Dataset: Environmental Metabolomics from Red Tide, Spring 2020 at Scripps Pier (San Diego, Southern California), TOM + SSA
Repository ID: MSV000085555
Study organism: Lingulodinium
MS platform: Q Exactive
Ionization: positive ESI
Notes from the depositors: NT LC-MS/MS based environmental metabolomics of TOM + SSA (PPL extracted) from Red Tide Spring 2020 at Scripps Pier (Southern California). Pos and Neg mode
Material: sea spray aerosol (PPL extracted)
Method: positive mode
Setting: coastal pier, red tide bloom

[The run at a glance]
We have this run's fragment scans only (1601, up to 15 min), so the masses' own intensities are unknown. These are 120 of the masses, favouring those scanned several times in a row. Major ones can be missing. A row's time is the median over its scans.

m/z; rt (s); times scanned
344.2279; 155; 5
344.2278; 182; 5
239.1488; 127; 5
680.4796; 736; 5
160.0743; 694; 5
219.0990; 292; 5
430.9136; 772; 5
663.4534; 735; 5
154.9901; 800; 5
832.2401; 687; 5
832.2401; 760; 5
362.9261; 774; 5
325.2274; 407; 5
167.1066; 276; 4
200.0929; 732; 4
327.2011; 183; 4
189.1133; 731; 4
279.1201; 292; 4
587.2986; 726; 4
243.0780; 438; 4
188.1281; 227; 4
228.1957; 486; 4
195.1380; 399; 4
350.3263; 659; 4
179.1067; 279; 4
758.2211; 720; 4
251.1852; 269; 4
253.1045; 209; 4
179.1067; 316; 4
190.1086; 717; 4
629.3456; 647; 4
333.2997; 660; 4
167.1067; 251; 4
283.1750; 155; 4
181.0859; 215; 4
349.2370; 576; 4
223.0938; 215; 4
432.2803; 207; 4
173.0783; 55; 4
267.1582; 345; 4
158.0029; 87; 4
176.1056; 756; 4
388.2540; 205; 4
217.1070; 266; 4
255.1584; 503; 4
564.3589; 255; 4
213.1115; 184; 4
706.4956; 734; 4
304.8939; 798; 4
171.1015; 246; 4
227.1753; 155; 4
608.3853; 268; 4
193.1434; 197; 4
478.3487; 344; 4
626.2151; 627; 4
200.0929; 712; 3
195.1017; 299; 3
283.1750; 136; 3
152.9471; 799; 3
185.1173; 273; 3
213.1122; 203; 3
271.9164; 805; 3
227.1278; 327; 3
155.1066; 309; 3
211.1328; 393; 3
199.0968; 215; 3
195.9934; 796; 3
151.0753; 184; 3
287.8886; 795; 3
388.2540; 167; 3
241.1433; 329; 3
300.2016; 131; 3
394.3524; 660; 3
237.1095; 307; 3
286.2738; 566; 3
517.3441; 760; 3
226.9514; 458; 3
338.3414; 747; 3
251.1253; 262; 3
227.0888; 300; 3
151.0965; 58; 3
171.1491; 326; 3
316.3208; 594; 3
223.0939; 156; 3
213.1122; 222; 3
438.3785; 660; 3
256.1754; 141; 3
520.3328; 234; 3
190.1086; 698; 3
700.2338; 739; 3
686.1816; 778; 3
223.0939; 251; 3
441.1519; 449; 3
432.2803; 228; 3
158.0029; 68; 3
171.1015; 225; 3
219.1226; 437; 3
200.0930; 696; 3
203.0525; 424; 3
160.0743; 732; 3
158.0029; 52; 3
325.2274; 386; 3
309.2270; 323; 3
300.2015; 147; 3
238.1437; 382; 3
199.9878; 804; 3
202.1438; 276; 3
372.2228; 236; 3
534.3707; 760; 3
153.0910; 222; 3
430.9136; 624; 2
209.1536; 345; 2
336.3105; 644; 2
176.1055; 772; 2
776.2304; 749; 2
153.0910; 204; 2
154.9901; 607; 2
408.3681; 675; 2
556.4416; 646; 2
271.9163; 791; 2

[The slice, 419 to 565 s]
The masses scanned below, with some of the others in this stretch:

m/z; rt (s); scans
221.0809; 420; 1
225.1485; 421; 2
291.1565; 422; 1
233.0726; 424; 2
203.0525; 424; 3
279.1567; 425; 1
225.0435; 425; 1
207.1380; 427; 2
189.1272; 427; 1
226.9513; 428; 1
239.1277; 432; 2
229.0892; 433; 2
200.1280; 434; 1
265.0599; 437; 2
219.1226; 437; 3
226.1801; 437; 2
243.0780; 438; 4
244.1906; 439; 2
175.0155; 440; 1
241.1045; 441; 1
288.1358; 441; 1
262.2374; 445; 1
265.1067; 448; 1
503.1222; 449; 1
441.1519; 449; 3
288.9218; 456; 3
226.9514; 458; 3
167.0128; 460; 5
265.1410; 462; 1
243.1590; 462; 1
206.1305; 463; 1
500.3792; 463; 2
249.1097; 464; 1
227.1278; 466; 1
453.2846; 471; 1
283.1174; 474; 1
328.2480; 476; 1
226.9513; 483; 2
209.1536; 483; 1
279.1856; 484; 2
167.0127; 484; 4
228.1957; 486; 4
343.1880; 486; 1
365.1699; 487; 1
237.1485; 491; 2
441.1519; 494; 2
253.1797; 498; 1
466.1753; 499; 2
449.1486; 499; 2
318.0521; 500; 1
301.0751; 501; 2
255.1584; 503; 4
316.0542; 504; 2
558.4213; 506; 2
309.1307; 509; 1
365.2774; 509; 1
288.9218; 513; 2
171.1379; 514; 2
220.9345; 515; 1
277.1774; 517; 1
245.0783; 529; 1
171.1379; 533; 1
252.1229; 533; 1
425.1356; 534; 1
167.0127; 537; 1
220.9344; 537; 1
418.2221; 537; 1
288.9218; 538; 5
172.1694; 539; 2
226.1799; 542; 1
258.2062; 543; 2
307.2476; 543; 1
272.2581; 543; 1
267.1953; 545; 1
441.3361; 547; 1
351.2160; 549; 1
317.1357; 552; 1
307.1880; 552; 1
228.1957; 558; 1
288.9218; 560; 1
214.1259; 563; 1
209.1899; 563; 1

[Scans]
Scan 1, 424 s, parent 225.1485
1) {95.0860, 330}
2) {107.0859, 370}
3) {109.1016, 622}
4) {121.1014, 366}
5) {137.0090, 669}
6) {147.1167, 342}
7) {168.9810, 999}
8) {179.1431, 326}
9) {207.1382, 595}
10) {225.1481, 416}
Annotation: Likely formula C13H20O3 ([M+H]+, ion C13H21O3+).
Fragment ions: 225.1481 C13H21O3+ precursor; 207.1382 C13H19O2+; 179.1431 C12H19O+; 147.1167 C11H15+; 121.1014 C9H13+; 109.1016 C8H13+; 107.0859 C8H11+; 95.0860 C7H11+

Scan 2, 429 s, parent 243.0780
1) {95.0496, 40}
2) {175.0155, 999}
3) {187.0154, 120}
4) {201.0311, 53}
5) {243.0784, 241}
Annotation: [M+H]+ of C11H15O4P; best candidate, uncertain: CC1(C)COP(=O)(Oc2ccccc2)OC1. Likely class: Organic phosphoric acids and derivatives.
Ranked candidates for C11H15O4P [M+H]+: CC1(C)COP(=O)(Oc2ccccc2)OC1: 0.52; something else: 0.48
Fragment ions: 243.0784 C11H16O4P+ precursor; 201.0311 C8H10O4P+; 187.0154 C7H8O4P+; 175.0155 C6H8O4P+; 95.0496 C6H7O+

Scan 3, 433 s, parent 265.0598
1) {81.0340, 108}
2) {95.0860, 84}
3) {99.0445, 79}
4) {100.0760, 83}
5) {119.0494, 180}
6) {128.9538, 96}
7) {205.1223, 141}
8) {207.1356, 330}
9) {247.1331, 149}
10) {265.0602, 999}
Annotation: Elutes with scan 2, and the two masses fit one molecule, C11H15O4P, as [M+H]+ there and [M+Na]+ here. So this ion is probably C11H15NaO4P+.

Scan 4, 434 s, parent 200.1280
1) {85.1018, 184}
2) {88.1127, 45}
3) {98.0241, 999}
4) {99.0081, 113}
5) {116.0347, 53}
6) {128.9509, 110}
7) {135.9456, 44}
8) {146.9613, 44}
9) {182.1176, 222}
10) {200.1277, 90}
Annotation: Composition C10H18NO3+; not identified further. Likely class: Fatty Acyls.
Fragment ions: 200.1277 C10H18NO3+ precursor; 182.1176 C10H16NO2+; 116.0347 C4H6NO3+; 99.0081 C4H3O3+; 98.0241 C4H4NO2+; 88.1127 C5H14N+; 85.1018 C6H13+

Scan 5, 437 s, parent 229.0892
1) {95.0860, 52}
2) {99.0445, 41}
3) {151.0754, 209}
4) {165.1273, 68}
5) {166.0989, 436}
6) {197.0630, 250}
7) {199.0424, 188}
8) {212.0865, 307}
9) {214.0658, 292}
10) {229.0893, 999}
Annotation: Likely formula C11H16O3S ([M+H]+, ion C11H17O3S+). Likely class: Benzene and substituted derivatives.
Fragment ions: 229.0893 C11H17O3S+ precursor; 214.0658 C10H14O3S+•; 212.0865 C11H16O2S+•; 199.0424 C9H11O3S+; 197.0630 C10H13O2S+; 166.0989 C10H14O2+•; 165.1273 C11H17O+; 151.0754 C9H11O2+; 99.0445 C5H7O2+; 95.0860 C7H11+

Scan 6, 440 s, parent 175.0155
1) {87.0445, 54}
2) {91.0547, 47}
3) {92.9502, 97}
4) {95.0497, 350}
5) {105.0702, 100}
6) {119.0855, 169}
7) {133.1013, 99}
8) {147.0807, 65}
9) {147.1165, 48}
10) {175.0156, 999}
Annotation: Ion formula probably C6H8O4P+. The call may need more than this one scan.

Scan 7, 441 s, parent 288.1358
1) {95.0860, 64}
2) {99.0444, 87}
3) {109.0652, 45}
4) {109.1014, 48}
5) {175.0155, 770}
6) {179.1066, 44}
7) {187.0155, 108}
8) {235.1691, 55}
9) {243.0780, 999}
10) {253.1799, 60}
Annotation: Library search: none. Formula: undetermined. Precursor loses C2H7N to 243.0780. Fragments with one fitting formula: 99.0444 C5H7O2+, 95.0860 C7H11+.

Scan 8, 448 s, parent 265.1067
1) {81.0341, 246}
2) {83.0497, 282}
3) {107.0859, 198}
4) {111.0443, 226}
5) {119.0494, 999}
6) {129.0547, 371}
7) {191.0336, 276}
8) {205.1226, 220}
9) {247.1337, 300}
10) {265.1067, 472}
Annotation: Ion formula probably C14H17O5+.
Fragment ions: 265.1067 C14H17O5+ precursor; 191.0336 C10H7O4+; 129.0547 C6H9O3+; 119.0494 C8H7O+; 111.0443 C6H7O2+; 107.0859 C8H11+; 83.0497 C5H7O+; 81.0341 C5H5O+

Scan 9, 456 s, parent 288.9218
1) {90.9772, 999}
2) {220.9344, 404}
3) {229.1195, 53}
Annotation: Reads as inorganic or metal-containing ion. This scan alone may not settle the call.

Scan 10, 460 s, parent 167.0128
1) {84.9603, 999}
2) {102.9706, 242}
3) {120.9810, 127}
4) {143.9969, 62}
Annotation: Reads as inorganic or metal-containing ion.

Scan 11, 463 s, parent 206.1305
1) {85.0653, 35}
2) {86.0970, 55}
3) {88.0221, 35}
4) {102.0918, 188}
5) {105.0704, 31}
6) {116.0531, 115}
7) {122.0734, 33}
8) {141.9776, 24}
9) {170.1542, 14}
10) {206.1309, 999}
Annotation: Ion formula probably C10H21ClNO+.
Ranked candidates for C10H20ClNO [M+H]+: N-(5-chloropentan-2-yl)pentanamide, CCCCC(=O)NC(C)CCCCl: 0.12; something else: 0.88
Fragment ions: 206.1309 C10H21ClNO+ precursor; 170.1542 C10H20NO+; 122.0734 C5H13ClN+; 102.0918 C5H12NO+; 86.0970 C5H12N+; 85.0653 C5H9O+

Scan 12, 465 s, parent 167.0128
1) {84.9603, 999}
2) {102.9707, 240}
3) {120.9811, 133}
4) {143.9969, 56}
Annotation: Reads as inorganic or metal-containing ion.

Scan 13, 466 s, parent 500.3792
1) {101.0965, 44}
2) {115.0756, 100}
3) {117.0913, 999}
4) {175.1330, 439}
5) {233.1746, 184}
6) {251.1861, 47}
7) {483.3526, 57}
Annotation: Likely PPG (8), CC(O)COC(C)COC(C)COC(C)COC(C)COC(C)COC(C)COC(C)CO (C24H50O9, [M+NH4]+). Likely class: Organooxygen compounds.
Ranked candidates for C24H50O9 [M+NH4]+: PPG (8), CC(O)COC(C)COC(C)COC(C)COC(C)COC(C)COC(C)COC(C)CO: 0.77; OCCCOCCCOCCCOCCCOCCCOCCCOCCCOCCCO: 0.05; CC(O)COC(C)COC(C)COC(C)COCC(C)OCC(C)OCC(C)OCC(C)O: 0.04; something else: 0.14
Fragment ions: 483.3526 C24H51O9+; 251.1861 C12H27O5+; 233.1746 C12H25O4+; 175.1330 C9H19O3+; 117.0913 C6H13O2+; 115.0756 C6H11O2+; 101.0965 C6H13O+

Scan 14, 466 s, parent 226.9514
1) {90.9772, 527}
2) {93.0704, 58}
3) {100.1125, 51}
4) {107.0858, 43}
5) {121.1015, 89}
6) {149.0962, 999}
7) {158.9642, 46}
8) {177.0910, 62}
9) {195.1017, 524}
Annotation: Reads as salt cluster ion. This scan alone may not settle the call.

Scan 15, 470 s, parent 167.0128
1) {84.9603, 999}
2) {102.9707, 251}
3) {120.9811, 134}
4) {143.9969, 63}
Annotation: Reads as inorganic or metal-containing ion.

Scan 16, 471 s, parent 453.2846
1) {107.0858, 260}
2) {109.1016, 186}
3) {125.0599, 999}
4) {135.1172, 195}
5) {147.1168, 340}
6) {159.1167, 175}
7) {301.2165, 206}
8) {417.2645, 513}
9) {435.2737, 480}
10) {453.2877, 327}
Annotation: Composition C25H41O7+; not identified further.
Fragment ions: 453.2877 C25H41O7+ precursor; 417.2645 C25H37O5+; 301.2165 C20H29O2+; 159.1167 C12H15+; 147.1168 C11H15+; 135.1172 C10H15+; 125.0599 C7H9O2+; 109.1016 C8H13+; 107.0858 C8H11+

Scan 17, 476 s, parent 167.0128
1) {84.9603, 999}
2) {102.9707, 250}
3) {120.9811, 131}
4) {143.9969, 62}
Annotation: Reads as inorganic or metal-containing ion.

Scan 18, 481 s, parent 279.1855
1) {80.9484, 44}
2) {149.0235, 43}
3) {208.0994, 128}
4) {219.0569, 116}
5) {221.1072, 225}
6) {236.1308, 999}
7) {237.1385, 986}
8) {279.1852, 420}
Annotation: Likely formula C19H22N2 ([M+H]+, ion C19H23N2+).
Ranked candidates for C19H22N2 [M+H]+: CCN(c1ccc(-c2cc3ccccc3[nH]2)cc1)C(C)C (in silico): 0.10; something else: 0.90
Fragment ions: 279.1852 C19H23N2+ precursor; 237.1385 C16H17N2+; 236.1308 C16H16N2+•; 221.1072 C15H13N2+; 208.0994 C14H12N2+•

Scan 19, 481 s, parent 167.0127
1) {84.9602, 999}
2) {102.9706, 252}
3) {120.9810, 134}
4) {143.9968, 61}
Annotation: Reads as inorganic or metal-containing ion.

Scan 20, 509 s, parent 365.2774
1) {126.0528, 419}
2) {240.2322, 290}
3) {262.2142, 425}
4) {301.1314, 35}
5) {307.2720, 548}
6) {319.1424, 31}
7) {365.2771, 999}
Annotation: [M+Na]+ of C19H38N2O3: Lauramidopropyl betaine, CCCCCCCCCCCC(=O)NCCC[N+](C)(C)CC(=O)[O-], or an isomer much like it. Likely class: Carboxylic acids and derivatives.
Fragment ions: 365.2771 C19H38N2NaO3+ precursor; 307.2720 C17H36N2NaO+; 262.2142 C15H29NNaO+; 240.2322 C15H30NO+; 126.0528 C4H9NNaO2+

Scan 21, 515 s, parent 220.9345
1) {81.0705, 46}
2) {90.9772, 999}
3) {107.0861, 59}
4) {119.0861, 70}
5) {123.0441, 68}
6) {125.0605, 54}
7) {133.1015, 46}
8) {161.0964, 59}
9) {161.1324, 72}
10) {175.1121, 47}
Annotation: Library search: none. Formula: undetermined.

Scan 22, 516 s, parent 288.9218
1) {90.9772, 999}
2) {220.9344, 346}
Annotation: Reads as inorganic or metal-containing ion. This scan alone may not settle the call.

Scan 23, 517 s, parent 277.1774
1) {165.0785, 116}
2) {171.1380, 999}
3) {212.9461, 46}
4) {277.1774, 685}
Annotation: Ion formula probably C15H26NaO3+. Another ion of the same compound would help confirm this.
Fragment ions: 277.1774 C15H26NaO3+ precursor; 171.1380 C10H19O2+

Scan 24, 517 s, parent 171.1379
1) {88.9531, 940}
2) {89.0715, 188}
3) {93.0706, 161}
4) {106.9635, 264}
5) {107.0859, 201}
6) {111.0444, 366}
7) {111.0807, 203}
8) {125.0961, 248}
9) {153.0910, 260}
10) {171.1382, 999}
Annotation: Likely formula C10H18O2 ([M+H]+, ion C10H19O2+).

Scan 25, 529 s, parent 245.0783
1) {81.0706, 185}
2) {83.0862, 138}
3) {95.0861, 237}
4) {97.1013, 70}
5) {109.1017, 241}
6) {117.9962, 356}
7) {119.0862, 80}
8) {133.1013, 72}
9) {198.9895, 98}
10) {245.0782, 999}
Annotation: Ion formula probably C12H14NaO4+. This scan alone may not settle the call.
Fragment ions: 245.0782 C12H14NaO4+ precursor; 133.1013 C10H13+; 119.0862 C9H11+; 109.1017 C8H13+; 95.0861 C7H11+; 83.0862 C6H11+; 81.0706 C6H9+

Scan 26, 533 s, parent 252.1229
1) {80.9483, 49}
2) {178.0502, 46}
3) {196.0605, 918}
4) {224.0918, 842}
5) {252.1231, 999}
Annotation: Likely CCOC(=O)c1cc(C(=O)OCC)c(C)nc1C (C13H17NO4, [M+H]+). Likely class: Pyridines and derivatives.
Ranked candidates for C13H17NO4 [M+H]+: CCOC(=O)c1cc(C(=O)OCC)c(C)nc1C: 0.73; diethyl 2-ethylpyridine-3,5-dicarboxylate, CCOC(=O)c1cnc(CC)c(C(=O)OCC)c1: 0.08; something else: 0.19
Fragment ions: 252.1231 C13H18NO4+ precursor; 224.0918 C11H14NO4+; 196.0605 C9H10NO4+; 178.0502 C9H8NO3+

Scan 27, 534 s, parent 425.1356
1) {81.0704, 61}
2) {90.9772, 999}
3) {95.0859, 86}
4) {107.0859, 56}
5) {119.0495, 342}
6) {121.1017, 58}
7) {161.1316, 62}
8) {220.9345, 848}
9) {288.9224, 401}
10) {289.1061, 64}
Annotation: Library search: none. Formula: undetermined. Fragments with one fitting formula: 121.1017 C9H13+, 107.0859 C8H11+, 95.0859 C7H11+, 81.0704 C6H9+.

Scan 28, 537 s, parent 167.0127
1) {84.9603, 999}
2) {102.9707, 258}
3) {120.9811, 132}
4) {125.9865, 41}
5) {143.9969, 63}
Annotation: Reads as inorganic or metal-containing ion.

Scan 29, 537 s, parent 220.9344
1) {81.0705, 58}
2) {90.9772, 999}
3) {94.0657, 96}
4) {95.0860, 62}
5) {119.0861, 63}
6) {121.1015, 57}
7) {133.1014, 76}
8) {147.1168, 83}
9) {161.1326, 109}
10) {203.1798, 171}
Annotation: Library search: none. Formula: undetermined.

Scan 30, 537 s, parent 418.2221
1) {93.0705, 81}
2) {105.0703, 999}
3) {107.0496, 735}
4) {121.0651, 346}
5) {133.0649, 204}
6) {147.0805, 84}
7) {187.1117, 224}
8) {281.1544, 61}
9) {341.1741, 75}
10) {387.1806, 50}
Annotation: Ion formula probably C23H32NO6+.
Fragment ions: 387.1806 C22H27O6+; 281.1544 C19H21O2+; 187.1117 C13H15O+; 147.0805 C10H11O+; 133.0649 C9H9O+; 121.0651 C8H9O+; 107.0496 C7H7O+; 105.0703 C8H9+; 93.0705 C7H9+

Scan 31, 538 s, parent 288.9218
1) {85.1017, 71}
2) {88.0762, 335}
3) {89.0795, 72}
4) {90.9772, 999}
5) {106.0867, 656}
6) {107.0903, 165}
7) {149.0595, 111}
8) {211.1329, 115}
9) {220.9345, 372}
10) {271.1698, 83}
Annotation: Reads as inorganic or metal-containing ion. This scan alone may not settle the call.

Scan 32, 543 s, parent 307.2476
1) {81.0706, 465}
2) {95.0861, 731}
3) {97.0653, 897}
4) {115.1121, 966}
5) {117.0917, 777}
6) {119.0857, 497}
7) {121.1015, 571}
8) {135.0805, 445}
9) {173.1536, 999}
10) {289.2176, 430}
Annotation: Ion formula probably C16H35O5+.
Ranked candidates for C16H34O5 [M+H]+: 5-(4-hydroxybutyl)-6-(2-hydroxyethyl)decane-1,5,10-triol, OCCCCC(CCO)C(O)(CCCCO)CCCCO: 0.21; 5,6-bis(3-hydroxypropyl)decane-1,5,10-triol, OCCCCC(CCCO)C(O)(CCCO)CCCCO: 0.14; 2-[2-[2-(2-butoxypropoxy)propoxy]propoxy]propan-1-ol, CCCCOC(C)COC(C)COC(C)COC(C)CO: 0.04; something else: 0.61
Fragment ions: 173.1536 C10H21O2+; 135.0805 C9H11O+; 121.1015 C9H13+; 119.0857 C9H11+; 117.0917 C6H13O2+; 115.1121 C7H15O+; 97.0653 C6H9O+; 95.0861 C7H11+; 81.0706 C6H9+

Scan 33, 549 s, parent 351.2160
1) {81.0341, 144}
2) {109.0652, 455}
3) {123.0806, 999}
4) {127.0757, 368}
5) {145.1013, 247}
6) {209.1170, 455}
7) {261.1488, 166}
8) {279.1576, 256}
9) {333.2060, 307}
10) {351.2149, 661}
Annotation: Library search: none. Formula: undetermined. Precursor loses H2O to 333.2060. Fragments with one fitting formula: 145.1013 C11H13+, 127.0757 C7H11O2+, 123.0806 C8H11O+, 109.0652 C7H9O+, 81.0341 C5H5O+.

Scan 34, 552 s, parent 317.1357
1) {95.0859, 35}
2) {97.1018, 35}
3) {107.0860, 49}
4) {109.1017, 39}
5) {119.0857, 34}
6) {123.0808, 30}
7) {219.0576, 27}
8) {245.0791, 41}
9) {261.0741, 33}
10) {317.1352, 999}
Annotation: Ion formula probably C16H22NaO5+.
Fragment ions: 317.1352 C16H22NaO5+ precursor; 261.0741 C12H14NaO5+; 245.0791 C12H14NaO4+; 123.0808 C8H11O+; 119.0857 C9H11+; 109.1017 C8H13+; 107.0860 C8H11+; 97.1018 C7H13+; 95.0859 C7H11+

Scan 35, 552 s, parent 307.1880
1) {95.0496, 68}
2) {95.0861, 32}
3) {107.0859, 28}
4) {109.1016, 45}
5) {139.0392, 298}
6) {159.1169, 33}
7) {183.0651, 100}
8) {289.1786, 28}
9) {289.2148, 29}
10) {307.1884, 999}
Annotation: Likely formula C16H28O4 ([M+Na]+, ion C16H28NaO4+). Another ion of the same compound would help confirm this.
Fragment ions: 307.1884 C16H28NaO4+ precursor; 289.1786 C16H26NaO3+; 159.1169 C12H15+; 139.0392 C7H7O3+; 109.1016 C8H13+; 107.0859 C8H11+; 95.0861 C7H11+; 95.0496 C6H7O+

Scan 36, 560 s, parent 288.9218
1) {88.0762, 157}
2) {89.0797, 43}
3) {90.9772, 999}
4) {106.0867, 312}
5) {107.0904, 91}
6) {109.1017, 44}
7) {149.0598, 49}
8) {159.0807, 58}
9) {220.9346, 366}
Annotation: Reads as inorganic or metal-containing ion.

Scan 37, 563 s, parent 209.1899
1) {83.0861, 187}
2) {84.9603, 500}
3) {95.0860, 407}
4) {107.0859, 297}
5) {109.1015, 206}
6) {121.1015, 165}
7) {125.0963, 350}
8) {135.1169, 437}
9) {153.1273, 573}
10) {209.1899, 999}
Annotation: Composition C14H25O+; not identified further.
Fragment ions: 209.1899 C14H25O+ precursor; 153.1273 C10H17O+; 135.1169 C10H15+; 125.0963 C8H13O+; 121.1015 C9H13+; 109.1015 C8H13+; 107.0859 C8H11+; 95.0860 C7H11+; 83.0861 C6H11+

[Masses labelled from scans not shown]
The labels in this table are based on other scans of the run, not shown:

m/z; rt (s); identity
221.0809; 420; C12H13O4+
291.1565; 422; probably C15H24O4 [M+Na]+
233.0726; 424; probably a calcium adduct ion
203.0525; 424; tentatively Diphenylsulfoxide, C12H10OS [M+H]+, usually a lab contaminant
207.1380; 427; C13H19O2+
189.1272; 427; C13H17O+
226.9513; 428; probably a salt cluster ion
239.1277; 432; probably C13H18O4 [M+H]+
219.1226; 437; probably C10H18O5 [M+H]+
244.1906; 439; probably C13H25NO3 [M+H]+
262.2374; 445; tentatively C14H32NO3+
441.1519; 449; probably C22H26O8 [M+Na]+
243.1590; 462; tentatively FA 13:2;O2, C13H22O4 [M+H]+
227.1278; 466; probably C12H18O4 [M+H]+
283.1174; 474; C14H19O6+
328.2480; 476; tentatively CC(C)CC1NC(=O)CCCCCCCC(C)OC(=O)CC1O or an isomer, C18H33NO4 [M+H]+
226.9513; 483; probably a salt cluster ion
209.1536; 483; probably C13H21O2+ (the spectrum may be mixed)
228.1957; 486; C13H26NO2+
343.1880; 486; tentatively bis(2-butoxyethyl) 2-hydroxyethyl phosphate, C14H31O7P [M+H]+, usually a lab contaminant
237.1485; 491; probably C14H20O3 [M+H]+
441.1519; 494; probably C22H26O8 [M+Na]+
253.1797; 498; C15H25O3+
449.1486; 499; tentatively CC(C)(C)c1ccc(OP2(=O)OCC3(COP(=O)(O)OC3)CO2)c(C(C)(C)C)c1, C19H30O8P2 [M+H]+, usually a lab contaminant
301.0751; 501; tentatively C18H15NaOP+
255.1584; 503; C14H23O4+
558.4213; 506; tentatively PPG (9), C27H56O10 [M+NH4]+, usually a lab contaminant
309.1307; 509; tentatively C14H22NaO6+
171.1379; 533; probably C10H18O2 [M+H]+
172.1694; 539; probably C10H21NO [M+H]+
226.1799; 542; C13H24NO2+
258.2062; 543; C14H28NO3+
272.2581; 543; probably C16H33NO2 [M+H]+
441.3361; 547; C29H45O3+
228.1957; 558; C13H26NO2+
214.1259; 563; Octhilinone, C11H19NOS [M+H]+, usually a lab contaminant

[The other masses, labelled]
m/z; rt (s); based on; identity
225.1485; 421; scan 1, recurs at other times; probably C13H20O3 [M+H]+ (perhaps background, or a peak's tail)
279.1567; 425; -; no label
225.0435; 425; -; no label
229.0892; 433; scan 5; probably C11H16O3S [M+H]+
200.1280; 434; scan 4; C10H18NO3+
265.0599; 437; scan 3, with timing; probably [M+Na]+ of the molecule that gives 243.0780 (tentatively CC1(C)COP(=O)(Oc2ccccc2)OC1), usually a lab contaminant
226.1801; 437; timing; probably [M+H-H2O]+ of the molecule that gives 244.1906 (C13H25NO3)
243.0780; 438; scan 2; tentatively CC1(C)COP(=O)(Oc2ccccc2)OC1, C11H15O4P [M+H]+, usually a lab contaminant
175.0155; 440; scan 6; tentatively C6H8O4P+
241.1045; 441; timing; probably [M+Na]+ of the molecule that gives 219.1226 (C10H18O5)
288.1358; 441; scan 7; no label
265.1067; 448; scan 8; tentatively C14H17O5+
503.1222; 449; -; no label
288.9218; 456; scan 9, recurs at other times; probably an inorganic or metal-containing ion (perhaps background, or a peak's tail)
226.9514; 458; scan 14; probably a salt cluster ion
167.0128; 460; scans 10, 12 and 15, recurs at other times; probably an inorganic or metal-containing ion (perhaps background, or a peak's tail)
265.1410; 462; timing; probably [M+Na]+ of the molecule that gives 243.1590 (tentatively FA 13:2;O2)
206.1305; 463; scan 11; tentatively C10H21ClNO+
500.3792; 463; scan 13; likely PPG (8), C24H50O9 [M+NH4]+, usually a lab contaminant
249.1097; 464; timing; probably [M+Na]+ of the molecule that gives 227.1278 (C12H18O4)
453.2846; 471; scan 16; C25H41O7+
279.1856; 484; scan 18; probably C19H22N2 [M+H]+
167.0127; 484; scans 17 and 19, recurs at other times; probably an inorganic or metal-containing ion (perhaps background, or a peak's tail)
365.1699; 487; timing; probably [M+Na]+ of the molecule that gives 343.1880 (tentatively bis(2-butoxyethyl) 2-hydroxyethyl phosphate), usually a lab contaminant
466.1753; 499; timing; probably [M+NH4]+ of the molecule that gives 449.1486 (C19H30O8P2), usually a lab contaminant
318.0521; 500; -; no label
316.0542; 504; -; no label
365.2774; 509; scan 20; Lauramidopropyl betaine or an isomer, C19H38N2O3 [M+Na]+, usually a lab contaminant
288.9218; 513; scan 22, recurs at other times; probably an inorganic or metal-containing ion (perhaps background, or a peak's tail)
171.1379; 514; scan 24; probably C10H18O2 [M+H]+
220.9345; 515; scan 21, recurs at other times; no label (perhaps background, or a peak's tail)
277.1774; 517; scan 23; tentatively C15H26NaO3+
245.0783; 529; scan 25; tentatively C12H14NaO4+
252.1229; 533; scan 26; likely CCOC(=O)c1cc(C(=O)OCC)c(C)nc1C, C13H17NO4 [M+H]+
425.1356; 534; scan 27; no label
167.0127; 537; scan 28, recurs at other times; probably an inorganic or metal-containing ion (perhaps background, or a peak's tail)
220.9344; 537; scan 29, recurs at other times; no label (perhaps background, or a peak's tail)
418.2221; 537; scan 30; tentatively C23H32NO6+
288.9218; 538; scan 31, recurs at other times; probably an inorganic or metal-containing ion (perhaps background, or a peak's tail)
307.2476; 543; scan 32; tentatively C16H35O5+
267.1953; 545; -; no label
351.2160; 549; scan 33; no label
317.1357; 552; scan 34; tentatively C16H22NaO5+
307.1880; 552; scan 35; probably C16H28O4 [M+Na]+
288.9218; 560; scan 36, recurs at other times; probably an inorganic or metal-containing ion (perhaps background, or a peak's tail)
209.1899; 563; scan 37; C14H25O+

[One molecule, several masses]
- At 437 s, 2 masses probably come from one molecule, C10H18O5: 219.1226 [M+H]+ and 241.1045 [M+Na]+.
- At 438 s, 2 masses probably come from one molecule, tentatively CC1(C)COP(=O)(Oc2ccccc2)OC1 (C11H15O4P), usually a lab contaminant: 243.0780 [M+H]+ and 265.0599 [M+Na]+.
- At 439 s, 2 masses probably come from one molecule, C13H25NO3: 244.1906 [M+H]+ and 226.1801 [M+H-H2O]+.
- At 462 s, 2 masses probably come from one molecule, tentatively FA 13:2;O2 (C13H22O4): 243.1590 [M+H]+ and 265.1410 [M+Na]+.
- At 466 s, 2 masses probably come from one molecule, C12H18O4: 227.1278 [M+H]+ and 249.1097 [M+Na]+.
- At 486 s, 2 masses probably come from one molecule, tentatively bis(2-butoxyethyl) 2-hydroxyethyl phosphate (C14H31O7P), usually a lab contaminant: 343.1880 [M+H]+ and 365.1699 [M+Na]+.
- At 499 s, 2 masses probably come from one molecule, tentatively CC(C)(C)c1ccc(OP2(=O)OCC3(COP(=O)(O)OC3)CO2)c(C(C)(C)C)c1 (C19H30O8P2), usually a lab contaminant: 449.1486 [M+H]+ and 466.1753 [M+NH4]+.